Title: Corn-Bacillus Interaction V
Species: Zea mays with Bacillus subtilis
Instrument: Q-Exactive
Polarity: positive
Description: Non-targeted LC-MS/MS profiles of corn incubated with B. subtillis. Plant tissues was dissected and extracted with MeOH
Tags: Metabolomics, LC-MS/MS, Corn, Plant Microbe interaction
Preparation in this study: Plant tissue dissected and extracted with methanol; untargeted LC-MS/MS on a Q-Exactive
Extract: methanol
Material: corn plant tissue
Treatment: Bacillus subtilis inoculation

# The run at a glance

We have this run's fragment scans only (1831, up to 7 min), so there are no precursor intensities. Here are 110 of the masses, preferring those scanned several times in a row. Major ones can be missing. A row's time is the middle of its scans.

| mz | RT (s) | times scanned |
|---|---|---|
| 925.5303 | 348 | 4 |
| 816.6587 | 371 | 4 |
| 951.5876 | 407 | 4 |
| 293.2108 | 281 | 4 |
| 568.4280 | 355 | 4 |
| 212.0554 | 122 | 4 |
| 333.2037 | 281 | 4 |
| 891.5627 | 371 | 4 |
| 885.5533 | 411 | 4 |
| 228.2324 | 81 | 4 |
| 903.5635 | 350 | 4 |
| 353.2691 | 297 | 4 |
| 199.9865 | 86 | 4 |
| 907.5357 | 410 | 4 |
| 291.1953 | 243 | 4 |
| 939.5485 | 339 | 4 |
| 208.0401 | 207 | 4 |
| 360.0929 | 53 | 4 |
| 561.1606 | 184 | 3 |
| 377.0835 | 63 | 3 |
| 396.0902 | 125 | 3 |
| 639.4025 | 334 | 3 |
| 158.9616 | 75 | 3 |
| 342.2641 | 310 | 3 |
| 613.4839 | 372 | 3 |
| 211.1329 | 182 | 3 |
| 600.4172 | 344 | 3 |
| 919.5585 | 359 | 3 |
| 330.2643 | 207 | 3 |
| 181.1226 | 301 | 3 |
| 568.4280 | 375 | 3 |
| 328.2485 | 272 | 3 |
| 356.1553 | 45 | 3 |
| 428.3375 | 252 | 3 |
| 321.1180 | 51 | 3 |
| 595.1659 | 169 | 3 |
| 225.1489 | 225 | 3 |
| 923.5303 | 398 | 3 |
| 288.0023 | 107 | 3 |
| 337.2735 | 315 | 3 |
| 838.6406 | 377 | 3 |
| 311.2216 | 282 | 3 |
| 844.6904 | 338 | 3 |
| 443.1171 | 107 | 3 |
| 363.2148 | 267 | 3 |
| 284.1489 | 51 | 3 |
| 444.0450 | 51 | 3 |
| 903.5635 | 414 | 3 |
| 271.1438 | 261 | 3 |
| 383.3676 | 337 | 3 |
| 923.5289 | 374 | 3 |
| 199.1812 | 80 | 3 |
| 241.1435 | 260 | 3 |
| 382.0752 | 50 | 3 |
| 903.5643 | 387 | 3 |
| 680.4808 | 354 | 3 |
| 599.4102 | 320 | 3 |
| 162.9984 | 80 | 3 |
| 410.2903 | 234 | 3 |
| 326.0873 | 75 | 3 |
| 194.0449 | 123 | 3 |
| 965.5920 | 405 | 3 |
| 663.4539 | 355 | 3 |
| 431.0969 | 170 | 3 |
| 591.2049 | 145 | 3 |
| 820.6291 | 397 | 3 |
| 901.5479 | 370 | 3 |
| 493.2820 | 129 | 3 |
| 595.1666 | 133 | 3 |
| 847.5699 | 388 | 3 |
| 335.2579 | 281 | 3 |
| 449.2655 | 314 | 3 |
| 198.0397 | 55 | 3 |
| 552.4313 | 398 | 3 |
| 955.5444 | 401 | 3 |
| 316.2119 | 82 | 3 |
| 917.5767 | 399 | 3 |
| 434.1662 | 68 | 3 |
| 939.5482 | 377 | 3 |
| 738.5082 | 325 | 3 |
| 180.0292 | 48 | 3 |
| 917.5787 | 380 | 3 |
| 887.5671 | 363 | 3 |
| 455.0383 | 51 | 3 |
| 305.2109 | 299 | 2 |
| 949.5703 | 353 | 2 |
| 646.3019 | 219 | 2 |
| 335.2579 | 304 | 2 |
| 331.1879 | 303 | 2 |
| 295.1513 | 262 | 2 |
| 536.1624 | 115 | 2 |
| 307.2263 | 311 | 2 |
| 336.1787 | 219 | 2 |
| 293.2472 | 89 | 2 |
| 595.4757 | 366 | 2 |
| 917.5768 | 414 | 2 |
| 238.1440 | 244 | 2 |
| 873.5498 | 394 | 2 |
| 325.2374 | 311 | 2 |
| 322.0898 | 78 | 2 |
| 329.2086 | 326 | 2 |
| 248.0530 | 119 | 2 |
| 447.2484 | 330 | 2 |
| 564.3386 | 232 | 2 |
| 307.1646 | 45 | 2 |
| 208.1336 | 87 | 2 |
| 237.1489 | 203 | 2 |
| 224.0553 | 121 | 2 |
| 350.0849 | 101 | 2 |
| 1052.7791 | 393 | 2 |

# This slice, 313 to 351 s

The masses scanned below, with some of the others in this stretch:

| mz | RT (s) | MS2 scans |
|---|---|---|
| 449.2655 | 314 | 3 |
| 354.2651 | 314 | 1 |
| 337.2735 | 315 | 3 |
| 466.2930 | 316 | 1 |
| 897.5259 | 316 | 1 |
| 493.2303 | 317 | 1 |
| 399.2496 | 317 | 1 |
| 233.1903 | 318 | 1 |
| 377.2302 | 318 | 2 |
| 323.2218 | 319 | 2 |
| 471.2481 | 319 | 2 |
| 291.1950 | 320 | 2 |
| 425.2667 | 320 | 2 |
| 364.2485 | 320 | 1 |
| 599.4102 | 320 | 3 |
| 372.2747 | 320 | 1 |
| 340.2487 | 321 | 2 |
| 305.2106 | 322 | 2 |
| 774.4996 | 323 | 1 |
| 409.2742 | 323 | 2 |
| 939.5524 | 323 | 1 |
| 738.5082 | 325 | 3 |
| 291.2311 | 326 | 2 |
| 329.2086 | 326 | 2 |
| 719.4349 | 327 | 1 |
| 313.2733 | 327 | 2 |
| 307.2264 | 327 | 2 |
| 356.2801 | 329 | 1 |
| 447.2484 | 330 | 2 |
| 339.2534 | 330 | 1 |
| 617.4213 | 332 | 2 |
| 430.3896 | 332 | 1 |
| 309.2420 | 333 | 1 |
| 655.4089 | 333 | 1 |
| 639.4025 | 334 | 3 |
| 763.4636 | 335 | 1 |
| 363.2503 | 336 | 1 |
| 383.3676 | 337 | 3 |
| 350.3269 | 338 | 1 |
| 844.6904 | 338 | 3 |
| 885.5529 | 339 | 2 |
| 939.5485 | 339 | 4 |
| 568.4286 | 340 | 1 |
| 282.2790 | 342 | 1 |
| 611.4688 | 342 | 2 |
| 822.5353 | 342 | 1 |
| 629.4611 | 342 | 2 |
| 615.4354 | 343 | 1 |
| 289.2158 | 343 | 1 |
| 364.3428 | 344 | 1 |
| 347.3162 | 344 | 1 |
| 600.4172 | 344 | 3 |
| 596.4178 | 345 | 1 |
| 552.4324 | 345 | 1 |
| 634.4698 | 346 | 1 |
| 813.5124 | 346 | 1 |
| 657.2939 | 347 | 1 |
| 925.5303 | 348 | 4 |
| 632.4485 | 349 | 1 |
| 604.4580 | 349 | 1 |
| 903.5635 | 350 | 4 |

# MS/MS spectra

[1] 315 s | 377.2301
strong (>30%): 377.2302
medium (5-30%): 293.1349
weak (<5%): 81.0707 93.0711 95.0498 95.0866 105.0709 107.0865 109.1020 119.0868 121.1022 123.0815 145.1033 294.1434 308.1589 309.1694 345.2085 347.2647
Best ion formula, uncertain: C20H34NaO5+. A better scan would help confirm this.
Fragment ions: 377.2302 C20H34NaO5+ (precursor) | 293.1349 C14H22NaO5+ loss of C6H12 | 123.0815 C8H11O+ | 121.1022 C9H13+ | 109.1020 C8H13+ | 107.0865 C8H11+ | 105.0709 C8H9+ | 95.0866 C7H11+ | 95.0498 C6H7O+ | 81.0707 C6H9+

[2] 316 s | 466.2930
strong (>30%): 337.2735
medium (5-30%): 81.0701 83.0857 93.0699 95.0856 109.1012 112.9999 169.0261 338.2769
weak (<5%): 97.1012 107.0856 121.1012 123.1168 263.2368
Tentatively CCCCCC=CCC=CCCCCCCCC(=O)OCC(O)COP(=O)(O)OC or a related isomer (C22H41O7P, [M+NH4]+). Class: Glycerophospholipids.
Fragment ions: 337.2735 C21H37O3+ | 263.2368 C18H31O+ | 169.0261 C4H10O5P+ | 123.1168 C9H15+ | 121.1012 C9H13+ | 112.9999 CH6O4P+ | 109.1012 C8H13+ | 107.0856 C8H11+ | 97.1012 C7H13+ | 95.0856 C7H11+ | 93.0699 C7H9+ | 83.0857 C6H11+ | 81.0701 C6H9+

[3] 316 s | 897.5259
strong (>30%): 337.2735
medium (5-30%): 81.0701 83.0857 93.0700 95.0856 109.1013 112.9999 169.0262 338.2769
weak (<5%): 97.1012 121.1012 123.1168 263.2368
Comes out with scan 2, and together they fit one molecule, C22H41O7P, as [M+NH4]+ there and [2M+H]+ here. So this ion is probably C44H83O14P2+.
Fragment ions: 337.2735 C21H37O3+ | 263.2368 C18H31O+ | 169.0262 C4H10O5P+ | 123.1168 C9H15+ | 121.1012 C9H13+ | 112.9999 CH6O4P+ | 109.1013 C8H13+ | 97.1012 C7H13+ | 95.0856 C7H11+ | 93.0700 C7H9+ | 83.0857 C6H11+ | 81.0701 C6H9+

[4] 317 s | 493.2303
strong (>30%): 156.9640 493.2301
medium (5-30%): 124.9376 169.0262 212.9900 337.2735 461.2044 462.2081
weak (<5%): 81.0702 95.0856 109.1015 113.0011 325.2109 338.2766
Comes out with scan 2, and the two masses fit one molecule, C22H41O7P, as [M+NH4]+ there and [M+2Na-H]+ here. Without that clue: Mass differences fit CH4O to 461.2044. By mass alone: 95.0856 C7H11+, 81.0702 C6H9+. No confident formula. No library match.

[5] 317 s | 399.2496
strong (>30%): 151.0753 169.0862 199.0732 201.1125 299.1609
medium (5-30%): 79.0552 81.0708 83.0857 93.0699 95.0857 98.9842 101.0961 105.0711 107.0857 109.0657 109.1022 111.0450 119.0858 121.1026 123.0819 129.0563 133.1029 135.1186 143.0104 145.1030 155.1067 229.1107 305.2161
[M+H]+ of C18H39O7P; probably Tri(butoxyethyl)phosphate, CCCCOCCOP(=O)(OCCOCCCC)OCCOCCCC or a near isomer. A better scan would help confirm this.
Possible structures for C18H39O7P [M+H]+ (probability): Tri(butoxyethyl)phosphate, CCCCOCCOP(=O)(OCCOCCCC)OCCOCCCC 42% | tris(3-hydroxyhexyl) phosphate, CCCC(O)CCOP(=O)(OCCC(O)CCC)OCCC(O)CCC 3% | none of these 55%
Fragment ions: 299.1609 C12H28O6P+ loss of C6H12O | 201.1125 C10H17O4+ | 199.0732 C6H16O5P+ | 169.0862 C9H13O3+ | 155.1067 C9H15O2+ | 151.0753 C9H11O2+ | 143.0104 C2H8O5P+ | 119.0858 C9H11+ | 111.0450 C6H7O2+ | 109.1022 C8H13+ | 109.0657 C7H9O+ | 107.0857 C8H11+ | 101.0961 C6H13O+ | 98.9842 H4O4P+ | 95.0857 C7H11+ | 93.0699 C7H9+ | 83.0857 C6H11+ | 81.0708 C6H9+ | 79.0552 C6H7+

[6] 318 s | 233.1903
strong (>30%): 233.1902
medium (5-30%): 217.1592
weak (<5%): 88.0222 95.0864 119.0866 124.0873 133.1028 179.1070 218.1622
The ion is C16H25O+. A better scan would help confirm this.
Fragment ions: 233.1902 C16H25O+ (precursor) | 217.1592 C15H21O+ loss of CH4 | 119.0866 C9H11+ loss of C7H14O | 95.0864 C7H11+ loss of C9H14O

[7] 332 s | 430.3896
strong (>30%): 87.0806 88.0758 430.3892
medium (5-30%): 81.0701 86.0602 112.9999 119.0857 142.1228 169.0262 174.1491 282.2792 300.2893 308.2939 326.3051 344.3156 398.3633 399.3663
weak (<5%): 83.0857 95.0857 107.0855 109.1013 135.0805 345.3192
Best ion formula, uncertain: C25H52NO4+.
Fragment ions: 430.3892 C25H52NO4+ (precursor) | 398.3633 C24H48NO3+ loss of CH4O | 344.3156 C20H42NO3+ loss of C5H10O | 326.3051 C20H40NO2+ loss of C5H12O2 | 300.2893 C18H38NO2+ loss of C7H14O2 | 282.2792 C18H36NO+ loss of C7H16O3 | 174.1491 C9H20NO2+ | 142.1228 C8H16NO+ | 135.0805 C9H11O+ | 119.0857 C9H11+ | 109.1013 C8H13+ | 107.0855 C8H11+ | 95.0857 C7H11+ | 88.0758 C4H10NO+ | 87.0806 C5H11O+ | 86.0602 C4H8NO+ | 83.0857 C6H11+ | 81.0701 C6H9+

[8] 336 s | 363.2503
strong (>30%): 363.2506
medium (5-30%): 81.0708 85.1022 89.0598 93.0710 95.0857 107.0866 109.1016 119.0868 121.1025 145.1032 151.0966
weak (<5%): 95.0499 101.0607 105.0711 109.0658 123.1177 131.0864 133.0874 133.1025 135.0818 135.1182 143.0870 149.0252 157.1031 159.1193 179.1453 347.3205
Likely formula C20H36O4 ([M+Na]+, ion C20H36NaO4+). This ion alone may not settle the call.
Fragment ions: 363.2506 C20H36NaO4+ (precursor) | 151.0966 C6H15O4+ | 131.0864 C10H11+ | 123.1177 C9H15+ | 109.1016 C8H13+ | 109.0658 C7H9O+ | 101.0607 C5H9O2+ | 95.0857 C7H11+ | 95.0499 C6H7O+ | 85.1022 C6H13+ | 81.0708 C6H9+

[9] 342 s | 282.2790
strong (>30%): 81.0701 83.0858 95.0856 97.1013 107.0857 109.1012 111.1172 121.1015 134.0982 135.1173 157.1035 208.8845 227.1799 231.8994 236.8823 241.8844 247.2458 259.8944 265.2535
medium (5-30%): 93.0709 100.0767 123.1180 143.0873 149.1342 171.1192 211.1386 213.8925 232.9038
The ion is C18H36NO+.

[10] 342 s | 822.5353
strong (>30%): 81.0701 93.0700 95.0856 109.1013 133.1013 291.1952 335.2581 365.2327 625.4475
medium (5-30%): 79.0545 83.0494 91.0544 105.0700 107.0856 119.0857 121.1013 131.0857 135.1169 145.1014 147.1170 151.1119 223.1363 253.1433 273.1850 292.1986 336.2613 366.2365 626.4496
Best ion formula, uncertain: C45H76NO12+.
Fragment ions: 625.4475 C39H61O6+ loss of C6H15NO6 | 365.2327 C21H33O5+ | 335.2581 C21H35O3+ | 291.1952 C18H27O3+ | 273.1850 C18H25O2+ | 253.1433 C14H21O4+ | 223.1363 C16H17N+• | 151.1119 C10H15O+ | 147.1170 C11H15+ | 145.1014 C11H13+ | 135.1169 C10H15+ | 133.1013 C10H13+ | 131.0857 C10H11+ | 121.1013 C9H13+ | 119.0857 C9H11+ | 109.1013 C8H13+ | 107.0856 C8H11+ | 105.0700 C8H9+ | 95.0856 C7H11+ | 93.0700 C7H9+ | 91.0544 C7H7+ | 83.0494 C5H7O+ | 81.0701 C6H9+ | 79.0545 C6H7+

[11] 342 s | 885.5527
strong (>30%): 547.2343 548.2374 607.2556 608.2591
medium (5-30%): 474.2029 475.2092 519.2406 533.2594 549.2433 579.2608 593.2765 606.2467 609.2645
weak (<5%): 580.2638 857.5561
Likely formula C55H72N4O6 ([M+H]+, ion C55H73N4O6+). Class: Tetrapyrroles and derivatives.
Fragment ions: 857.5561 C54H73N4O5+ loss of CO | 607.2556 C35H35N4O6+ | 606.2467 C35H34N4O6+• | 593.2765 C35H37N4O5+ | 579.2608 C34H35N4O5+ | 547.2343 C33H31N4O4+ | 519.2406 C32H31N4O3+ | 474.2029 C27H28N3O5+

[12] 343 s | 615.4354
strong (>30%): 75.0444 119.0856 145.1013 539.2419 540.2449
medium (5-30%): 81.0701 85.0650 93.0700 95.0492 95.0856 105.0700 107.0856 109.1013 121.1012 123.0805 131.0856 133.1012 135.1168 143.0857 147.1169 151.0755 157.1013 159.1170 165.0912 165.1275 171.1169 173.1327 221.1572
By mass alone: 173.1327 C13H17+, 171.1169 C13H15+, 165.1275 C11H17O+, 159.1170 C12H15+, 157.1013 C12H13+, 147.1169 C11H15+, 145.1013 C11H13+, 143.0857 C11H11+, 135.1168 C10H15+, 133.1012 C10H13+, 131.0856 C10H11+, 123.0805 C8H11O+, 121.1012 C9H13+, 119.0856 C9H11+, 109.1013 C8H13+, 107.0856 C8H11+, 105.0700 C8H9+, 95.0856 C7H11+, 95.0492 C6H7O+, 93.0700 C7H9+, 85.0650 C5H9O+, 81.0701 C6H9+, 75.0444 C3H7O2+. No confident formula. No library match.

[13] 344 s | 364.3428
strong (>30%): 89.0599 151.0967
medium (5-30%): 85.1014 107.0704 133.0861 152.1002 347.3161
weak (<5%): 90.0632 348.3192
Tentatively 2-[2-(2-tetradecoxyethoxy)ethoxy]ethanol, CCCCCCCCCCCCCCOCCOCCOCCO or a related isomer (C20H42O4, [M+NH4]+). Class: Organooxygen compounds.
Fragment ions: 347.3161 C20H43O4+ loss of NH3 | 151.0967 C6H15O4+ | 107.0704 C4H11O3+ | 85.1014 C6H13+

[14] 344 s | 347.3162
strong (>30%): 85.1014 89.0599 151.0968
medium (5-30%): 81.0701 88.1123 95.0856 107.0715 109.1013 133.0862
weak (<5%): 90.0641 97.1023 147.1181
Elutes with scan 13, and the two masses fit one molecule, C20H42O4, as [M+NH4]+ there and [M+H]+ here. [M+H]+ of C20H42O4; probably 2-[2-(2-tetradecoxyethoxy)ethoxy]ethanol, CCCCCCCCCCCCCCOCCOCCOCCO or a near isomer. Class: Organooxygen compounds.
Fragment ions: 151.0968 C6H15O4+ loss of C14H28 | 109.1013 C8H13+ | 95.0856 C7H11+ | 85.1014 C6H13+ | 81.0701 C6H9+

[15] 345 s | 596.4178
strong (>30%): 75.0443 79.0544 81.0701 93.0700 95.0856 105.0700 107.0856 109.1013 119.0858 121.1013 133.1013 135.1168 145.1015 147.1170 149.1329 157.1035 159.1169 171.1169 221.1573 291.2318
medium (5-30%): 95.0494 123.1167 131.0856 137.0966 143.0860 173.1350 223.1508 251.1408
By mass alone: 171.1169 C13H15+, 159.1169 C12H15+, 149.1329 C11H17+, 147.1170 C11H15+, 145.1015 C11H13+, 143.0860 C11H11+, 137.0966 C9H13O+, 135.1168 C10H15+, 133.1013 C10H13+, 131.0856 C10H11+, 123.1167 C9H15+, 121.1013 C9H13+, 119.0858 C9H11+, 109.1013 C8H13+, 107.0856 C8H11+, 105.0700 C8H9+, 95.0856 C7H11+, 95.0494 C6H7O+, 93.0700 C7H9+, 81.0701 C6H9+, 79.0544 C6H7+, 75.0443 C3H7O2+. Ranked ion formulas (unconfirmed): C33H58NO8+, score 0.28. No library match.

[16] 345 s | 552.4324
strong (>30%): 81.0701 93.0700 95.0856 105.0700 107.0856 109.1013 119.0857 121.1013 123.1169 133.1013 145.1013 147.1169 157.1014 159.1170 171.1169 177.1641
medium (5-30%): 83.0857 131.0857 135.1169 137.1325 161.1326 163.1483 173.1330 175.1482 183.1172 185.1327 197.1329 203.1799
By mass alone: 173.1330 C13H17+, 171.1169 C13H15+, 163.1483 C12H19+, 161.1326 C12H17+, 159.1170 C12H15+, 157.1014 C12H13+, 147.1169 C11H15+, 145.1013 C11H13+, 137.1325 C10H17+, 135.1169 C10H15+, 133.1013 C10H13+, 131.0857 C10H11+, 123.1169 C9H15+, 121.1013 C9H13+, 119.0857 C9H11+, 109.1013 C8H13+, 107.0856 C8H11+, 105.0700 C8H9+, 95.0856 C7H11+, 93.0700 C7H9+, 83.0857 C6H11+, 81.0701 C6H9+. No confident formula. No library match.

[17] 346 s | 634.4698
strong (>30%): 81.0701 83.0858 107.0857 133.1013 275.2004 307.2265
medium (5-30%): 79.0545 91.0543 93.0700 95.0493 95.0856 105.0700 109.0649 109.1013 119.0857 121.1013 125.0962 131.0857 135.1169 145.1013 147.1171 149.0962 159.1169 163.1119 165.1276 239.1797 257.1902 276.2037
Best ion formula, uncertain: C37H64NO7+.
Fragment ions: 307.2265 C19H31O3+ | 275.2004 C18H27O2+ | 257.1902 C18H25O+ | 239.1797 C18H23+ | 165.1276 C11H17O+ | 163.1119 C11H15O+ | 159.1169 C12H15+ | 149.0962 C10H13O+ | 147.1171 C11H15+ | 145.1013 C11H13+ | 135.1169 C10H15+ | 133.1013 C10H13+ | 131.0857 C10H11+ | 125.0962 C8H13O+ | 121.1013 C9H13+ | 119.0857 C9H11+ | 109.1013 C8H13+ | 109.0649 C7H9O+ | 107.0857 C8H11+ | 105.0700 C8H9+ | 95.0856 C7H11+ | 95.0493 C6H7O+ | 93.0700 C7H9+ | 91.0543 C7H7+ | 83.0858 C6H11+ | 81.0701 C6H9+ | 79.0545 C6H7+

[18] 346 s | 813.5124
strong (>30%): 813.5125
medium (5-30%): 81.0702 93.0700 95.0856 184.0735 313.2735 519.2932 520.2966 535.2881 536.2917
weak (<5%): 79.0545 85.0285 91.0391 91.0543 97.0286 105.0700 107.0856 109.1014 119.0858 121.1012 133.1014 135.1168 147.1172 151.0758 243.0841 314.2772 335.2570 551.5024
By mass alone: 151.0758 C9H11O2+, 147.1172 C11H15+, 135.1168 C10H15+, 133.1014 C10H13+, 121.1012 C9H13+, 119.0858 C9H11+, 109.1014 C8H13+, 107.0856 C8H11+, 105.0700 C8H9+, 97.0286 C5H5O2+, 95.0856 C7H11+, 93.0700 C7H9+, 91.0543 C7H7+, 91.0391 C3H7O3+, 85.0285 C4H5O2+, 81.0702 C6H9+, 79.0545 C6H7+. No confident formula. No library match.

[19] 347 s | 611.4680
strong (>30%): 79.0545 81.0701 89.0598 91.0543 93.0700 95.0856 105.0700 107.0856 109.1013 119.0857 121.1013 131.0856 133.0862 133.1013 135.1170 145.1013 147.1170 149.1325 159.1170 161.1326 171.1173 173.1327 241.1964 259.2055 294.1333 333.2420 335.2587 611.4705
The ion is C39H63O5+. A better scan would help confirm this.
Fragment ions: 611.4705 C39H63O5+ (precursor) | 335.2587 C21H35O3+ | 333.2420 C21H33O3+ | 259.2055 C18H27O+ | 173.1327 C13H17+ | 171.1173 C13H15+ | 161.1326 C12H17+ | 159.1170 C12H15+ | 149.1325 C11H17+ | 147.1170 C11H15+ | 145.1013 C11H13+ | 135.1170 C10H15+ | 133.1013 C10H13+ | 131.0856 C10H11+ | 121.1013 C9H13+ | 119.0857 C9H11+ | 109.1013 C8H13+ | 107.0856 C8H11+ | 105.0700 C8H9+ | 95.0856 C7H11+ | 93.0700 C7H9+ | 91.0543 C7H7+ | 81.0701 C6H9+ | 79.0545 C6H7+

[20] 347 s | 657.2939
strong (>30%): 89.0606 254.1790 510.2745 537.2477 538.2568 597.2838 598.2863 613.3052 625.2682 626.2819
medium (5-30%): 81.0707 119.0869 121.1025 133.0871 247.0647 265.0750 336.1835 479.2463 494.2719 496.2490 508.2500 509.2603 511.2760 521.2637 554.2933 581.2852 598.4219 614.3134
Best ion formula, uncertain: C36H41N4O8+. A better scan would help confirm this.
Possible structures for C36H40N4O8 [M+H]+ (probability): Cc1c2[nH]c(c1CCC(=O)O)C=c1[nH]c(c(CCC(=O)O)c1C)=Cc1[nH]c(c(CCC(=O)O)c1C)C=c1[nH]c(c(CCC(=O)O)c1C)=C2 27% | COC(=O)Cc1c(CC(=O)OC)c2cc3nc(cc4[nH]c(cc5nc(cc1[nH]2)C(C)(C)C=5)c(CC(=O)OC)c4CC(=O)OC)C(C)(C)C=3 8% | Cc1c2[nH]c(c1CCC(=O)O)C=c1[nH]c(c(CCC(=O)O)c1C)=Cc1[nH]c(c(C)c1CCC(=O)O)C=c1[nH]c(c(CCC(=O)O)c1C)=C2 3% | none of these 62%
Fragment ions: 625.2682 C35H37N4O7+ loss of CH4O | 613.3052 C35H41N4O6+ loss of CO2 | 597.2838 C35H39N3O6+• | 521.2637 C30H37N2O6+ loss of C6H4N2O2 | 510.2745 C32H36N3O3+ loss of C4H5NO5 | 508.2500 C33H34NO4+ loss of C3H7N3O4 | 496.2490 C32H34NO4+ loss of C4H7N3O4 | 336.1835 C21H24N2O2+• | 254.1790 C17H22N2+• | 81.0707 C6H9+

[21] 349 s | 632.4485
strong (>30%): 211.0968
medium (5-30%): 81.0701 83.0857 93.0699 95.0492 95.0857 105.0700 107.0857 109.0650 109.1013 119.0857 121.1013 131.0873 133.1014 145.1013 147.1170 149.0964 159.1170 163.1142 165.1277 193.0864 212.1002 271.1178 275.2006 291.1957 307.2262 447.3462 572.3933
By mass alone: 165.1277 C11H17O+, 159.1170 C12H15+, 149.0964 C10H13O+, 147.1170 C11H15+, 145.1013 C11H13+, 133.1014 C10H13+, 121.1013 C9H13+, 119.0857 C9H11+, 109.1013 C8H13+, 109.0650 C7H9O+, 107.0857 C8H11+, 105.0700 C8H9+, 95.0857 C7H11+, 95.0492 C6H7O+, 93.0699 C7H9+, 83.0857 C6H11+, 81.0701 C6H9+. No confident formula. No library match.

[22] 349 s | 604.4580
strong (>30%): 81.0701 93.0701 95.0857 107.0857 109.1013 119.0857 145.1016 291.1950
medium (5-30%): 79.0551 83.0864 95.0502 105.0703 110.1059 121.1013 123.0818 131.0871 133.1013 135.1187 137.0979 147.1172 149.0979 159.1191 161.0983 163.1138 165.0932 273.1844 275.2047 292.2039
By mass alone: 147.1172 C11H15+, 145.1016 C11H13+, 133.1013 C10H13+, 121.1013 C9H13+, 119.0857 C9H11+, 109.1013 C8H13+, 107.0857 C8H11+, 105.0703 C8H9+, 95.0857 C7H11+, 93.0701 C7H9+, 81.0701 C6H9+. No confident formula. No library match. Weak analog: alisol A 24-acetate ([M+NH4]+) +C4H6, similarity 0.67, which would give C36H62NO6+.

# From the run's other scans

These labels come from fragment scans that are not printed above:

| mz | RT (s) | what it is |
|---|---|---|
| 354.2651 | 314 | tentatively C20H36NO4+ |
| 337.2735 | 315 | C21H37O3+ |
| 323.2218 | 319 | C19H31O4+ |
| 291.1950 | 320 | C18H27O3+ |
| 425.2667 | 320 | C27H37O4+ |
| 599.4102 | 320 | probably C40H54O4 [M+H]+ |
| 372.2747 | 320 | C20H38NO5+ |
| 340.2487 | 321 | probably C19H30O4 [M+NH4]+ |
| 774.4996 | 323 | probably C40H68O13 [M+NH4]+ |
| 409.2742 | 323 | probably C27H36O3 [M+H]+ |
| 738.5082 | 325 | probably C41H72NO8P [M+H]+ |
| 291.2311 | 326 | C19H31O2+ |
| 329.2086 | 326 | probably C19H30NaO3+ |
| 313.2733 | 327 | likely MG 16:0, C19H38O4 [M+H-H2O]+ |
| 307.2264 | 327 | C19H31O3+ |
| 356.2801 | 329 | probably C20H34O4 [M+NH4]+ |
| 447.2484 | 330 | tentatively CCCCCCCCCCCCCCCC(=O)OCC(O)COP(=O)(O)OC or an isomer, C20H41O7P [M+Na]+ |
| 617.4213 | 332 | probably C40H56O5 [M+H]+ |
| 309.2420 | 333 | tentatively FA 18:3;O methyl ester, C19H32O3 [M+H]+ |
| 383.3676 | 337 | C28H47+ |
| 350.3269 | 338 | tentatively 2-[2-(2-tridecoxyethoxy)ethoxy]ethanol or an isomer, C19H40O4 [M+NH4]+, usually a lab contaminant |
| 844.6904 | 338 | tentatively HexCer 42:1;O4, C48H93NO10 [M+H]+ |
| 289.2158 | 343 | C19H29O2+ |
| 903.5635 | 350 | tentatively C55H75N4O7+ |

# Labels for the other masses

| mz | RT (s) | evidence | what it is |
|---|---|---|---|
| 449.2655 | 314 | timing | probably [M+H]+ of the molecule that gives 466.2930 (tentatively CCCCCC=CCC=CCCCCCCCC(=O)OCC(O)COP(=O)(O)OC or an isomer) |
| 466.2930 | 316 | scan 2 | tentatively CCCCCC=CCC=CCCCCCCCC(=O)OCC(O)COP(=O)(O)OC or an isomer, C22H41O7P [M+NH4]+ |
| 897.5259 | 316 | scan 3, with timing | probably [2M+H]+ of the molecule that gives 466.2930 (tentatively CCCCCC=CCC=CCCCCCCCC(=O)OCC(O)COP(=O)(O)OC or an isomer) |
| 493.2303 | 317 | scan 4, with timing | probably [M+2Na-H]+ of the molecule that gives 466.2930 (tentatively CCCCCC=CCC=CCCCCCCCC(=O)OCC(O)COP(=O)(O)OC or an isomer) |
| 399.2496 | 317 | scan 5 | likely Tri(butoxyethyl)phosphate or an isomer, C18H39O7P [M+H]+, usually a lab contaminant |
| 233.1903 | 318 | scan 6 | probably C16H25O+ |
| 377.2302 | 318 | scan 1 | tentatively C20H34NaO5+ |
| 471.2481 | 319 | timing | probably [M+Na]+ of the molecule that gives 466.2930 (tentatively CCCCCC=CCC=CCCCCCCCC(=O)OCC(O)COP(=O)(O)OC or an isomer) |
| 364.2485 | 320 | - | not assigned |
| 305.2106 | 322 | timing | probably [M+H-H2O]+ of the molecule that gives 340.2487 (C19H30O4) |
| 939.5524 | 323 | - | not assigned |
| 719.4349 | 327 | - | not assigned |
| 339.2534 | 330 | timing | probably [M+H]+ of the molecule that gives 356.2801 (C20H34O4) |
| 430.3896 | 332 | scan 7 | tentatively C25H52NO4+ |
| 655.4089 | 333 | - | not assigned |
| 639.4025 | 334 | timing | probably [M+Na]+ of the molecule that gives 617.4213 (C40H56O5) |
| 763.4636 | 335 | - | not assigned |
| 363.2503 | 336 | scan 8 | probably C20H36O4 [M+Na]+ |
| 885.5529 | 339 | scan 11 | probably C55H72N4O6 [M+H]+ |
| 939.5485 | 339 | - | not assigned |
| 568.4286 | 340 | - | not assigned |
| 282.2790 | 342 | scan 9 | probably C18H36NO+ |
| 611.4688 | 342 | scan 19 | probably C39H63O5+ |
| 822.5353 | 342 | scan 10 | tentatively C45H76NO12+ |
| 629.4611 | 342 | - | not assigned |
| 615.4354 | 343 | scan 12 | not assigned |
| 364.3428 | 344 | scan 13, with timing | probably [M+NH4]+ of the molecule that gives 347.3162 (likely 2-[2-(2-tetradecoxyethoxy)ethoxy]ethanol or an isomer), usually a lab contaminant |
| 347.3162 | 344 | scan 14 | likely 2-[2-(2-tetradecoxyethoxy)ethoxy]ethanol or an isomer, C20H42O4 [M+H]+, usually a lab contaminant |
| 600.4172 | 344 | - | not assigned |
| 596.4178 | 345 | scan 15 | not assigned |
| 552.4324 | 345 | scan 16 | not assigned |
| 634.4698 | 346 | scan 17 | tentatively C37H64NO7+ |
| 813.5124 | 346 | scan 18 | not assigned |
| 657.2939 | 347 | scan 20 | tentatively C36H41N4O8+ |
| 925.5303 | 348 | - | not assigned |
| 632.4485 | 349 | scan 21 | not assigned |
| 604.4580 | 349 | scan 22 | not assigned |

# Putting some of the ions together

- At 316 s, 5 masses probably come from one molecule, tentatively CCCCCC=CCC=CCCCCCCCC(=O)OCC(O)COP(=O)(O)OC or an isomer (C22H41O7P): 466.2930 [M+NH4]+, 449.2655 [M+H]+, 471.2481 [M+Na]+, 493.2303 [M+2Na-H]+ and 897.5259 [2M+H]+.
- At 321 s, 2 masses probably come from one molecule, C19H30O4: 340.2487 [M+NH4]+ and 305.2106 [M+H-H2O]+.
- At 329 s, 2 masses probably come from one molecule, C20H34O4: 356.2801 [M+NH4]+ and 339.2534 [M+H]+.
- At 332 s, 2 masses probably come from one molecule, C40H56O5: 617.4213 [M+H]+ and 639.4025 [M+Na]+.
- At 344 s, 2 masses probably come from one molecule, likely 2-[2-(2-tetradecoxyethoxy)ethoxy]ethanol or an isomer (C20H42O4), usually a lab contaminant: 347.3162 [M+H]+ and 364.3428 [M+NH4]+.